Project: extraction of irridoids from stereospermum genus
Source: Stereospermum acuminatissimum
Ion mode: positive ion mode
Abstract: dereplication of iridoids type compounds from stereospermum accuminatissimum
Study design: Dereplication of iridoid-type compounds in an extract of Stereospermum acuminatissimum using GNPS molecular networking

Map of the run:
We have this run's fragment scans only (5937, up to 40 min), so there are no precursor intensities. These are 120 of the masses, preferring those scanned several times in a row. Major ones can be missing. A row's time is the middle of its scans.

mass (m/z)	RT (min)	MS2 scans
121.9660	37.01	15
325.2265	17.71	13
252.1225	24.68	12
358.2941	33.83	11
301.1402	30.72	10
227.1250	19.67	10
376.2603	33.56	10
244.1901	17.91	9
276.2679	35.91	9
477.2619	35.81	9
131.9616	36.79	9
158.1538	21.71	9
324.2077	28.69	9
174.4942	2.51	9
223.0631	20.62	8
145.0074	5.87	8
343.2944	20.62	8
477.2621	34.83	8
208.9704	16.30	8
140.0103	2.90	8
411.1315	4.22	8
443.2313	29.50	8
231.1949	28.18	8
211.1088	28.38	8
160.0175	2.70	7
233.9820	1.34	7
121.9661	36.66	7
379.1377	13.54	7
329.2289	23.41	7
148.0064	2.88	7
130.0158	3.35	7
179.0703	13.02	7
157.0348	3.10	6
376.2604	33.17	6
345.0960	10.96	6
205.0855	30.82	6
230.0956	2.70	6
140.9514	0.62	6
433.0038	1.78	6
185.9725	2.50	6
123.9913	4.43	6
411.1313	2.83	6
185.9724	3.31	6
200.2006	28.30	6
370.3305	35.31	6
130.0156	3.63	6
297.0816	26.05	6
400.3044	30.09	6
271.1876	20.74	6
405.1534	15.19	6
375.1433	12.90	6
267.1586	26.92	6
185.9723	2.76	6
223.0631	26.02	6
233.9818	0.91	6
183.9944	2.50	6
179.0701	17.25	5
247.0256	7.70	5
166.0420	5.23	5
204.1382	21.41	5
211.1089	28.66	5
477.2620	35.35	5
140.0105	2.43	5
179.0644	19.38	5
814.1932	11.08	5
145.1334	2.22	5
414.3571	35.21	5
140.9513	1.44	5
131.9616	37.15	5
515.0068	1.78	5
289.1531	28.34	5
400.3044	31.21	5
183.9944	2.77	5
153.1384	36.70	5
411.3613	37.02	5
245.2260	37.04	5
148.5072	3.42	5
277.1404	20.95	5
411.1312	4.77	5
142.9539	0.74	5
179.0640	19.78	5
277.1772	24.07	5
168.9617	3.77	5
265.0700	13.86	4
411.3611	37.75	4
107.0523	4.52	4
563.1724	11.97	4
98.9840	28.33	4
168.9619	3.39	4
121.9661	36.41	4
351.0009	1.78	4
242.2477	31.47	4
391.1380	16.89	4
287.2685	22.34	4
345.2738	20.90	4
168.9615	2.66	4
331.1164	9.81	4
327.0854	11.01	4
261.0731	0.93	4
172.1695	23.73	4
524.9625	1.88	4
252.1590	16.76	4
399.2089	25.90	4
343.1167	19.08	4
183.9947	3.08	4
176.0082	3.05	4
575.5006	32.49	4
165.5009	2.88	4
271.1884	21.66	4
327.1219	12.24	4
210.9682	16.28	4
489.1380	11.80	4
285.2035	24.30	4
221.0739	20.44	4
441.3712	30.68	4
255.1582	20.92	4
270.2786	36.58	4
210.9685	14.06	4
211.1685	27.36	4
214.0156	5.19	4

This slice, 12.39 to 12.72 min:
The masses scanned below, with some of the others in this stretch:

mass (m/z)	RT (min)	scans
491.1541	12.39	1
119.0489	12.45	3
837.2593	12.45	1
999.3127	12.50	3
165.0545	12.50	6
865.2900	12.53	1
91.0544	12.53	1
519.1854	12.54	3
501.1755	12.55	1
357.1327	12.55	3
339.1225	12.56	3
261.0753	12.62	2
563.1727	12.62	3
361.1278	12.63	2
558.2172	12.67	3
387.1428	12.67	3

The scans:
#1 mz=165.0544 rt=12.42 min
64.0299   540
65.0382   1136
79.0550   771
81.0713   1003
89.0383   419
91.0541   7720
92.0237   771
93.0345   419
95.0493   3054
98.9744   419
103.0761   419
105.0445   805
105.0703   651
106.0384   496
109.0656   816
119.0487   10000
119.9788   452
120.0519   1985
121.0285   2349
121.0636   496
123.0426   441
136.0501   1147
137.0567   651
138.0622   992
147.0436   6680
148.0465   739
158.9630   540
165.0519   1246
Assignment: Ion formula C9H9O3+; adduct and structure open. (p = 1.00). Class: Cinnamic acids and derivatives.
Assigned peaks:
147.0436 = C9H7O2+ loss of H2O
121.0285 = C7H5O2+ loss of C2H4O
119.0487 = C8H7O+ loss of CH2O2
109.0656 = C7H9O+ loss of C2O2
95.0493 = C6H7O+ loss of C3H2O2
91.0541 = C7H7+ loss of C2H2O3
89.0383 = C7H5+ loss of C2H4O3
79.0550 = C6H7+ loss of C3H2O3
65.0382 = C5H5+

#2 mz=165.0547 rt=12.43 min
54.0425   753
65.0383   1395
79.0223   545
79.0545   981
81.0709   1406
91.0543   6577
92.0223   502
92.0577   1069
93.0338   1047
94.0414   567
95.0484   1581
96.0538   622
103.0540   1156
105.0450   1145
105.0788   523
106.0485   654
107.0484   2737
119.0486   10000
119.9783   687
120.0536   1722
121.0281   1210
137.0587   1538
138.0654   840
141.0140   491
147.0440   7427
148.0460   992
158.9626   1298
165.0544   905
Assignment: Ion formula C9H9O3+; adduct and structure open. (p = 1.00). Class: Cinnamic acids and derivatives.
Assigned peaks:
165.0544 = C9H9O3+ precursor
147.0440 = C9H7O2+ loss of H2O
121.0281 = C7H5O2+ loss of C2H4O
119.0486 = C8H7O+ loss of CH2O2
107.0484 = C7H7O+ loss of C2H2O2
103.0540 = C8H7+ loss of CH2O3
95.0484 = C6H7O+ loss of C3H2O2
93.0338 = C6H5O+ loss of C3H4O2
91.0543 = C7H7+ loss of C2H2O3
81.0709 = C6H9+ loss of C3O3
79.0545 = C6H7+ loss of C3H2O3
65.0383 = C5H5+

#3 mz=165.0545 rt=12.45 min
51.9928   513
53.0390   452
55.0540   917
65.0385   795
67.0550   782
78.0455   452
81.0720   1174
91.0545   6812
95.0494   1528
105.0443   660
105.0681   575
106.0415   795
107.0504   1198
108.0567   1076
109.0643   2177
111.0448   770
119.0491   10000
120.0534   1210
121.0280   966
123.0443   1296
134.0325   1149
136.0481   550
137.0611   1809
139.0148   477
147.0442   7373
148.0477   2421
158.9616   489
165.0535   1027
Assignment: Ion formula C9H9O3+; adduct and structure open. (p = 1.00). Class: Cinnamic acids and derivatives.
Assigned peaks:
165.0535 = C9H9O3+ precursor
147.0442 = C9H7O2+ loss of H2O
123.0443 = C7H7O2+ loss of C2H2O
121.0280 = C7H5O2+ loss of C2H4O
119.0491 = C8H7O+ loss of CH2O2
111.0448 = C6H7O2+ loss of C3H2O
109.0643 = C7H9O+ loss of C2O2
108.0567 = C7H8O+•
95.0494 = C6H7O+ loss of C3H2O2
91.0545 = C7H7+ loss of C2H2O3
67.0550 = C5H7+ loss of C4H2O3
65.0385 = C5H5+
53.0390 = C4H5+

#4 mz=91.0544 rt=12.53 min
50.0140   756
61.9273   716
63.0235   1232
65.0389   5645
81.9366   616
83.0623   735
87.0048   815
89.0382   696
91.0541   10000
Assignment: Ion formula probably C7H7+. (p = 0.54).
Assigned peaks:
91.0541 = C7H7+ precursor
65.0389 = C5H5+ loss of C2H2
63.0235 = C5H3+ loss of C2H4

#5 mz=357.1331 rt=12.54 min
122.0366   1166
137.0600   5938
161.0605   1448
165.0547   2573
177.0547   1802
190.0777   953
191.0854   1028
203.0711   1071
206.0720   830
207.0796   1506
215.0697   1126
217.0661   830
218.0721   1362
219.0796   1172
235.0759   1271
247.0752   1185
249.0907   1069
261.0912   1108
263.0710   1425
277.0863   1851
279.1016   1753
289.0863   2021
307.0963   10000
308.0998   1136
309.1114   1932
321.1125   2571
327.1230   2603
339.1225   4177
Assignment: Ion formula C20H21O6+; adduct and structure open. Possibly formed in the source. (p = 1.00).
Assigned peaks:
339.1225 = C20H19O5+ loss of H2O
327.1230 = C19H19O5+ loss of CH2O
321.1125 = C20H17O4+ loss of 2 H2O
309.1114 = C19H17O4+ loss of CH4O2
307.0963 = C19H15O4+
289.0863 = C19H13O3+
279.1016 = C18H15O3+ loss of C2H6O3
277.0863 = C18H13O3+
263.0710 = C17H11O3+
261.0912 = C18H13O2+
249.0907 = C17H13O2+
247.0752 = C17H11O2+
235.0759 = C16H11O2+
219.0796 = C16H11O+
218.0721 = C16H10O+•
215.0697 = C13H11O3+
207.0796 = C15H11O+
203.0711 = C12H11O3+
191.0854 = C15H11+
177.0547 = C10H9O3+
165.0547 = C9H9O3+
161.0605 = C10H9O2+
137.0600 = C8H9O2+
122.0366 = C7H6O2+•

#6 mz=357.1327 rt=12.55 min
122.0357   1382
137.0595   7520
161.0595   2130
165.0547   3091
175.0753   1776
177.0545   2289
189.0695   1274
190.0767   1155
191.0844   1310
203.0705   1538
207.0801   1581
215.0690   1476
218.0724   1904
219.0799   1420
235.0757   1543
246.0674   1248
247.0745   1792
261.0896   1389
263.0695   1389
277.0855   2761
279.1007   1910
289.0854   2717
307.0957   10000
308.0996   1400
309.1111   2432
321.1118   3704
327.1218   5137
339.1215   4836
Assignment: Ion formula C20H21O6+; adduct and structure open. Possibly formed in the source. (p = 1.00).
Assigned peaks:
327.1218 = C19H19O5+ loss of CH2O
321.1118 = C20H17O4+ loss of 2 H2O
309.1111 = C19H17O4+ loss of CH4O2
307.0957 = C19H15O4+
289.0854 = C19H13O3+
279.1007 = C18H15O3+ loss of C2H6O3
277.0855 = C18H13O3+
263.0695 = C17H11O3+
247.0745 = C17H11O2+
246.0674 = C17H10O2+•
235.0757 = C16H11O2+
219.0799 = C16H11O+
218.0724 = C16H10O+•
207.0801 = C15H11O+
203.0705 = C12H11O3+
189.0695 = C15H9+
177.0545 = C10H9O3+
175.0753 = C11H11O2+
165.0547 = C9H9O3+
161.0595 = C10H9O2+
137.0595 = C8H9O2+
122.0357 = C7H6O2+•

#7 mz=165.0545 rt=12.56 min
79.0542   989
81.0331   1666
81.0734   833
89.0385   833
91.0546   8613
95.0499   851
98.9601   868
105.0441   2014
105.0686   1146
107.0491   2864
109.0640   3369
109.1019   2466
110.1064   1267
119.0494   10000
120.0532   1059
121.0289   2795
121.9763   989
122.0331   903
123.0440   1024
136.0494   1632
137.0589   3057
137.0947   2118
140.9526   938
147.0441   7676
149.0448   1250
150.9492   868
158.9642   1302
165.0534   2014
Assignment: Ion formula C9H9O3+; adduct and structure open. (p = 1.00).
Assigned peaks:
165.0534 = C9H9O3+ precursor
147.0441 = C9H7O2+ loss of H2O
137.0589 = C8H9O2+ loss of CO
123.0440 = C7H7O2+ loss of C2H2O
121.0289 = C7H5O2+ loss of C2H4O
119.0494 = C8H7O+ loss of CH2O2
109.0640 = C7H9O+ loss of C2O2
107.0491 = C7H7O+ loss of C2H2O2
95.0499 = C6H7O+ loss of C3H2O2
91.0546 = C7H7+ loss of C2H2O3
89.0385 = C7H5+ loss of C2H4O3
81.0331 = C5H5O+ loss of C4H4O2
79.0542 = C6H7+ loss of C3H2O3

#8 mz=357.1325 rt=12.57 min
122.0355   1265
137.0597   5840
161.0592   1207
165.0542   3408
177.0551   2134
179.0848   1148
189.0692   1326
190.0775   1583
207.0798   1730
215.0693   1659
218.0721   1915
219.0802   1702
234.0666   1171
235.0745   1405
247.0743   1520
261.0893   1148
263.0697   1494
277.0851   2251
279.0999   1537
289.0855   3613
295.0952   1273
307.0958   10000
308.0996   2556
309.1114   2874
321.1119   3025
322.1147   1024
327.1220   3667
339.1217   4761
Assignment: Ion formula C20H21O6+; adduct and structure open. Possibly formed in the source. (p = 1.00).
Assigned peaks:
339.1217 = C20H19O5+ loss of H2O
327.1220 = C19H19O5+ loss of CH2O
321.1119 = C20H17O4+ loss of 2 H2O
309.1114 = C19H17O4+ loss of CH4O2
307.0958 = C19H15O4+
289.0855 = C19H13O3+
277.0851 = C18H13O3+
263.0697 = C17H11O3+
235.0745 = C16H11O2+
219.0802 = C16H11O+
218.0721 = C16H10O+•
207.0798 = C15H11O+
190.0775 = C15H10+•
189.0692 = C15H9+
179.0848 = C14H11+
177.0551 = C10H9O3+
165.0542 = C9H9O3+
161.0592 = C10H9O2+
137.0597 = C8H9O2+
122.0355 = C7H6O2+•

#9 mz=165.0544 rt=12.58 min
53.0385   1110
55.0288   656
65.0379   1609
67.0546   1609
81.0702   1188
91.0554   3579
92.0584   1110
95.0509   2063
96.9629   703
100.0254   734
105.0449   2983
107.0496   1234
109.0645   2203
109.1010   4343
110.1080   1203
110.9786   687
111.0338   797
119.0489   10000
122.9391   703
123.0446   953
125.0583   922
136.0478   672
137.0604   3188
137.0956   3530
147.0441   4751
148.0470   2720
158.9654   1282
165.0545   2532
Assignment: Ion formula C9H9O3+; adduct and structure open. (p = 0.98).
Assigned peaks:
165.0545 = C9H9O3+ precursor
147.0441 = C9H7O2+ loss of H2O
137.0604 = C8H9O2+ loss of CO
123.0446 = C7H7O2+ loss of C2H2O
119.0489 = C8H7O+ loss of CH2O2
109.0645 = C7H9O+ loss of C2O2
107.0496 = C7H7O+ loss of C2H2O2
81.0702 = C6H9+ loss of C3O3
67.0546 = C5H7+ loss of C4H2O3
65.0379 = C5H5+
53.0385 = C4H5+

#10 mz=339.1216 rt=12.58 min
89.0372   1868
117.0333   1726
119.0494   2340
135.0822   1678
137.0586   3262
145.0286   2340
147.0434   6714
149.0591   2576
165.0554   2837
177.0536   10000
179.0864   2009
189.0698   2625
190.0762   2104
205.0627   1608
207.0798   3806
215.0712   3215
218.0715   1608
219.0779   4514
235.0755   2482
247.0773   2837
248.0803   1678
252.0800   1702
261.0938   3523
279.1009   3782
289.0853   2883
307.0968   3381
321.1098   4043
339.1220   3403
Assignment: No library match. Formula: undetermined. Losses from the precursor: CH4O to 307.0968, C2H4O2 to 279.1009, C5H8O4 to 207.0798.

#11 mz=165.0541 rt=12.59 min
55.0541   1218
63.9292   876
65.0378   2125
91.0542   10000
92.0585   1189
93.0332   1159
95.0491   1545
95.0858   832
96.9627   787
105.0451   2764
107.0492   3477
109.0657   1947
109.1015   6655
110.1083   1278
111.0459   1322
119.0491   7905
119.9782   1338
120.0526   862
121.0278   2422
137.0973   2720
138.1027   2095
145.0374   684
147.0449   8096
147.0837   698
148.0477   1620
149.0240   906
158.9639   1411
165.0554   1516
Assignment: Ion formula C9H9O3+; adduct and structure open. (p = 1.00).
Assigned peaks:
165.0554 = C9H9O3+ precursor
149.0240 = C8H5O3+ loss of CH4
147.0449 = C9H7O2+ loss of H2O
121.0278 = C7H5O2+ loss of C2H4O
119.0491 = C8H7O+ loss of CH2O2
109.0657 = C7H9O+ loss of C2O2
107.0492 = C7H7O+ loss of C2H2O2
95.0491 = C6H7O+ loss of C3H2O2
93.0332 = C6H5O+ loss of C3H4O2
91.0542 = C7H7+ loss of C2H2O3
65.0378 = C5H5+

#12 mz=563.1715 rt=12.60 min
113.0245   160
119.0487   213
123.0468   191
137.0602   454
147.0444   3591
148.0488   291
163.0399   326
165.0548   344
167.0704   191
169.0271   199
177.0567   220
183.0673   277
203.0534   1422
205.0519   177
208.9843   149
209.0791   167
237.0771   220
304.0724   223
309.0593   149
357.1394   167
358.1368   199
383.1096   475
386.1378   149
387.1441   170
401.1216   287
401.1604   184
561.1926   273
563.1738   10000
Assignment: Ion C25H32NaO13+, likely [M+Na]+ of C25H32O13; structure open. (p = 0.72).
Assigned peaks:
563.1738 = C25H32NaO13+ precursor
401.1604 = C22H25O7+
401.1216 = C19H22NaO8+
387.1441 = C21H23O7+
383.1096 = C19H20NaO7+
357.1394 = C13H25O11+
309.0593 = C12H14NaO8+
209.0791 = C9H14NaO4+
203.0534 = C6H12NaO6+
167.0704 = C9H11O3+
165.0548 = C9H9O3+
163.0399 = C9H7O3+
147.0444 = C9H7O2+
137.0602 = C8H9O2+
119.0487 = C8H7O+

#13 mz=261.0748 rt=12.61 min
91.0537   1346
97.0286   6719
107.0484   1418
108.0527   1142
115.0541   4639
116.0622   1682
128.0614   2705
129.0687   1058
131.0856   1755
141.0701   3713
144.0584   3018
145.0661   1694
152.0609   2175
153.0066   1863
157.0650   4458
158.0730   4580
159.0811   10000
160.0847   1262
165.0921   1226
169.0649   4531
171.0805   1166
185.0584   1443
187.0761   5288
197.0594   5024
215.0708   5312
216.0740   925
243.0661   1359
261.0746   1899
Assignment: Ion formula C14H13O5+; adduct and structure open. (p = 0.99).
Assigned peaks:
261.0746 = C14H13O5+ precursor
243.0661 = C14H11O4+ loss of H2O
215.0708 = C13H11O3+ loss of CH2O2
197.0594 = C13H9O2+ loss of CH2O2 + H2O
187.0761 = C12H11O2+ loss of C2H2O3
171.0805 = C12H11O+ loss of C2H2O4
169.0649 = C12H9O+ loss of C2H4O4
159.0811 = C11H11O+
158.0730 = C11H10O+•
157.0650 = C11H9O+
141.0701 = C11H9+
131.0856 = C10H11+
128.0614 = C10H8+•
116.0622 = C9H8+•
115.0541 = C9H7+
107.0484 = C7H7O+
97.0286 = C5H5O2+
91.0537 = C7H7+

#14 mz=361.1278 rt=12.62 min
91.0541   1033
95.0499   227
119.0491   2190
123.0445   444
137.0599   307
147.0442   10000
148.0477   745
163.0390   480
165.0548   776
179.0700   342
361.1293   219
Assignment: Ion C19H21O7+, likely [M+H]+ of C19H20O7; structure open. (p = 0.73). Class: Cinnamic acids and derivatives.
Assigned peaks:
361.1293 = C19H21O7+ precursor
165.0548 = C9H9O3+
163.0390 = C9H7O3+
147.0442 = C9H7O2+
123.0445 = C7H7O2+
119.0491 = C8H7O+
91.0541 = C7H7+

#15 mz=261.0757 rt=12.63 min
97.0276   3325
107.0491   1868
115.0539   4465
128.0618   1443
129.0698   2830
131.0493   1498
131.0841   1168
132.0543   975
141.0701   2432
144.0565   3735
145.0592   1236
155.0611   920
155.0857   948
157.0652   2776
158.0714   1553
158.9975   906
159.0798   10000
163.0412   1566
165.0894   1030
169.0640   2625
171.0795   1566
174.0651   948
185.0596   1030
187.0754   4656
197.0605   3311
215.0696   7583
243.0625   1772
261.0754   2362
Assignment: Ion formula C14H13O5+; adduct and structure open. (p = 0.99).
Assigned peaks:
261.0754 = C14H13O5+ precursor
215.0696 = C13H11O3+ loss of CH2O2
197.0605 = C13H9O2+ loss of CH2O2 + H2O
187.0754 = C12H11O2+ loss of C2H2O3
185.0596 = C12H9O2+ loss of C2H4O3
171.0795 = C12H11O+ loss of C2H2O4
169.0640 = C12H9O+ loss of C2H4O4
159.0798 = C11H11O+
157.0652 = C11H9O+
155.0857 = C12H11+
144.0565 = C10H8O+•
141.0701 = C11H9+
131.0493 = C9H7O+
129.0698 = C10H9+
128.0618 = C10H8+•
115.0539 = C9H7+
107.0491 = C7H7O+
97.0276 = C5H5O2+

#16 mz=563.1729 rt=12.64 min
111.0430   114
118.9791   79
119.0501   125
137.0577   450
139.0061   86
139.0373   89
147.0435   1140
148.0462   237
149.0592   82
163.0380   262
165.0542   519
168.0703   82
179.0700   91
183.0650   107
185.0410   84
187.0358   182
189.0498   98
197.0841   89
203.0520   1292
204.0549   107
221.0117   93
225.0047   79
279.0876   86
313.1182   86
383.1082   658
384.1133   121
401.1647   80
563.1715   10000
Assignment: Ion C25H32NaO13+, likely [M+Na]+ of C25H32O13; structure open. (p = 0.96).
Assigned peaks:
563.1715 = C25H32NaO13+ precursor
203.0520 = C6H12NaO6+
187.0358 = C9H8NaO3+
183.0650 = C9H11O4+
179.0700 = C10H11O3+
165.0542 = C9H9O3+
149.0592 = C9H9O2+
147.0435 = C9H7O2+
139.0373 = C5H8NaO3+
137.0577 = C6H10NaO2+
119.0501 = C8H7O+

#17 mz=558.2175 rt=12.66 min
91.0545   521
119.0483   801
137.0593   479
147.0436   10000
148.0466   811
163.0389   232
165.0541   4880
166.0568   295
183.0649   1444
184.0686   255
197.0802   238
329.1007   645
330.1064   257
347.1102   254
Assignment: Elutes with scan 12, and the two masses fit one molecule, C25H32O13, as [M+Na]+ there and [M+NH4]+ here. The ion is then C25H36NO13+.
Assigned peaks:
183.0649 = C9H11O4+
165.0541 = C9H9O3+
163.0389 = C9H7O3+
147.0436 = C9H7O2+
137.0593 = C8H9O2+
119.0483 = C8H7O+
91.0545 = C7H7+

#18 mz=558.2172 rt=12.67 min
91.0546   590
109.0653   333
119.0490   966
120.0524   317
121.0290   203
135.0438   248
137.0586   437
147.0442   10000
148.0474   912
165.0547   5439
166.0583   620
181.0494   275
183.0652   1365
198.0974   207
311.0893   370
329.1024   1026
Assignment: Comes out with scan 12, and together they fit one molecule, C25H32O13, as [M+Na]+ there and [M+NH4]+ here. That would make the ion C25H36NO13+.
Assigned peaks:
183.0652 = C9H11O4+
165.0547 = C9H9O3+
147.0442 = C9H7O2+
119.0490 = C8H7O+
91.0546 = C7H7+

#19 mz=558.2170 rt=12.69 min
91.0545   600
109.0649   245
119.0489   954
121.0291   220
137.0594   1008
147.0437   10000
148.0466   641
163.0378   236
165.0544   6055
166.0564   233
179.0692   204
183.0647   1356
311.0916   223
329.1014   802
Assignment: Comes out with scan 12, and the two masses fit one molecule, C25H32O13, as [M+Na]+ there and [M+NH4]+ here. That would make the ion C25H36NO13+.
Assigned peaks:
183.0647 = C9H11O4+
165.0544 = C9H9O3+
147.0437 = C9H7O2+
137.0594 = C8H9O2+
119.0489 = C8H7O+
91.0545 = C7H7+

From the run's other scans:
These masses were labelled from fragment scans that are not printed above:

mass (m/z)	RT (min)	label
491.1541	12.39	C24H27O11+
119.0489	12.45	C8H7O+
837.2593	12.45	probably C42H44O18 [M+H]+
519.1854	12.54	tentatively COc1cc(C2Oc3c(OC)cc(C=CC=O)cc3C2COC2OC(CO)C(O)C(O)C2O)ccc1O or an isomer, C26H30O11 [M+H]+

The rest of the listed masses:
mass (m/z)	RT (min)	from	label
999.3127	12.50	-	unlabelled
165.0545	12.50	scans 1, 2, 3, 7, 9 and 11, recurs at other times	C9H9O3+ (perhaps background, or a peak's tail)
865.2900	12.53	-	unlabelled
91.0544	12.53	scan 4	tentatively C7H7+
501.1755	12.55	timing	probably [M+H-H2O]+ of the molecule that gives 519.1854 (C26H30O11)
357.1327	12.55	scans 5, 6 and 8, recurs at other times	C20H21O6+ (perhaps background, or a peak's tail)
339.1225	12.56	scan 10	unlabelled
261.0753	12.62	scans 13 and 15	C14H13O5+
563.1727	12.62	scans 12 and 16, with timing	probably [M+Na]+ of the molecule that gives 558.2172 (C25H32O13)
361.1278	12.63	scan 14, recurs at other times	probably C19H20O7 [M+H]+ (perhaps background, or a peak's tail)
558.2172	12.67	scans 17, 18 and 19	probably C25H32O13 [M+NH4]+
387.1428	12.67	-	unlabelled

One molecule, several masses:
- At 12.54 min, 2 masses probably come from one molecule, tentatively COc1cc(C2Oc3c(OC)cc(C=CC=O)cc3C2COC2OC(CO)C(O)C(O)C2O)ccc1O or an isomer (C26H30O11): 519.1854 [M+H]+ and 501.1755 [M+H-H2O]+.
- At 12.67 min, 2 masses probably come from one molecule, C25H32O13: 558.2172 [M+NH4]+ and 563.1727 [M+Na]+.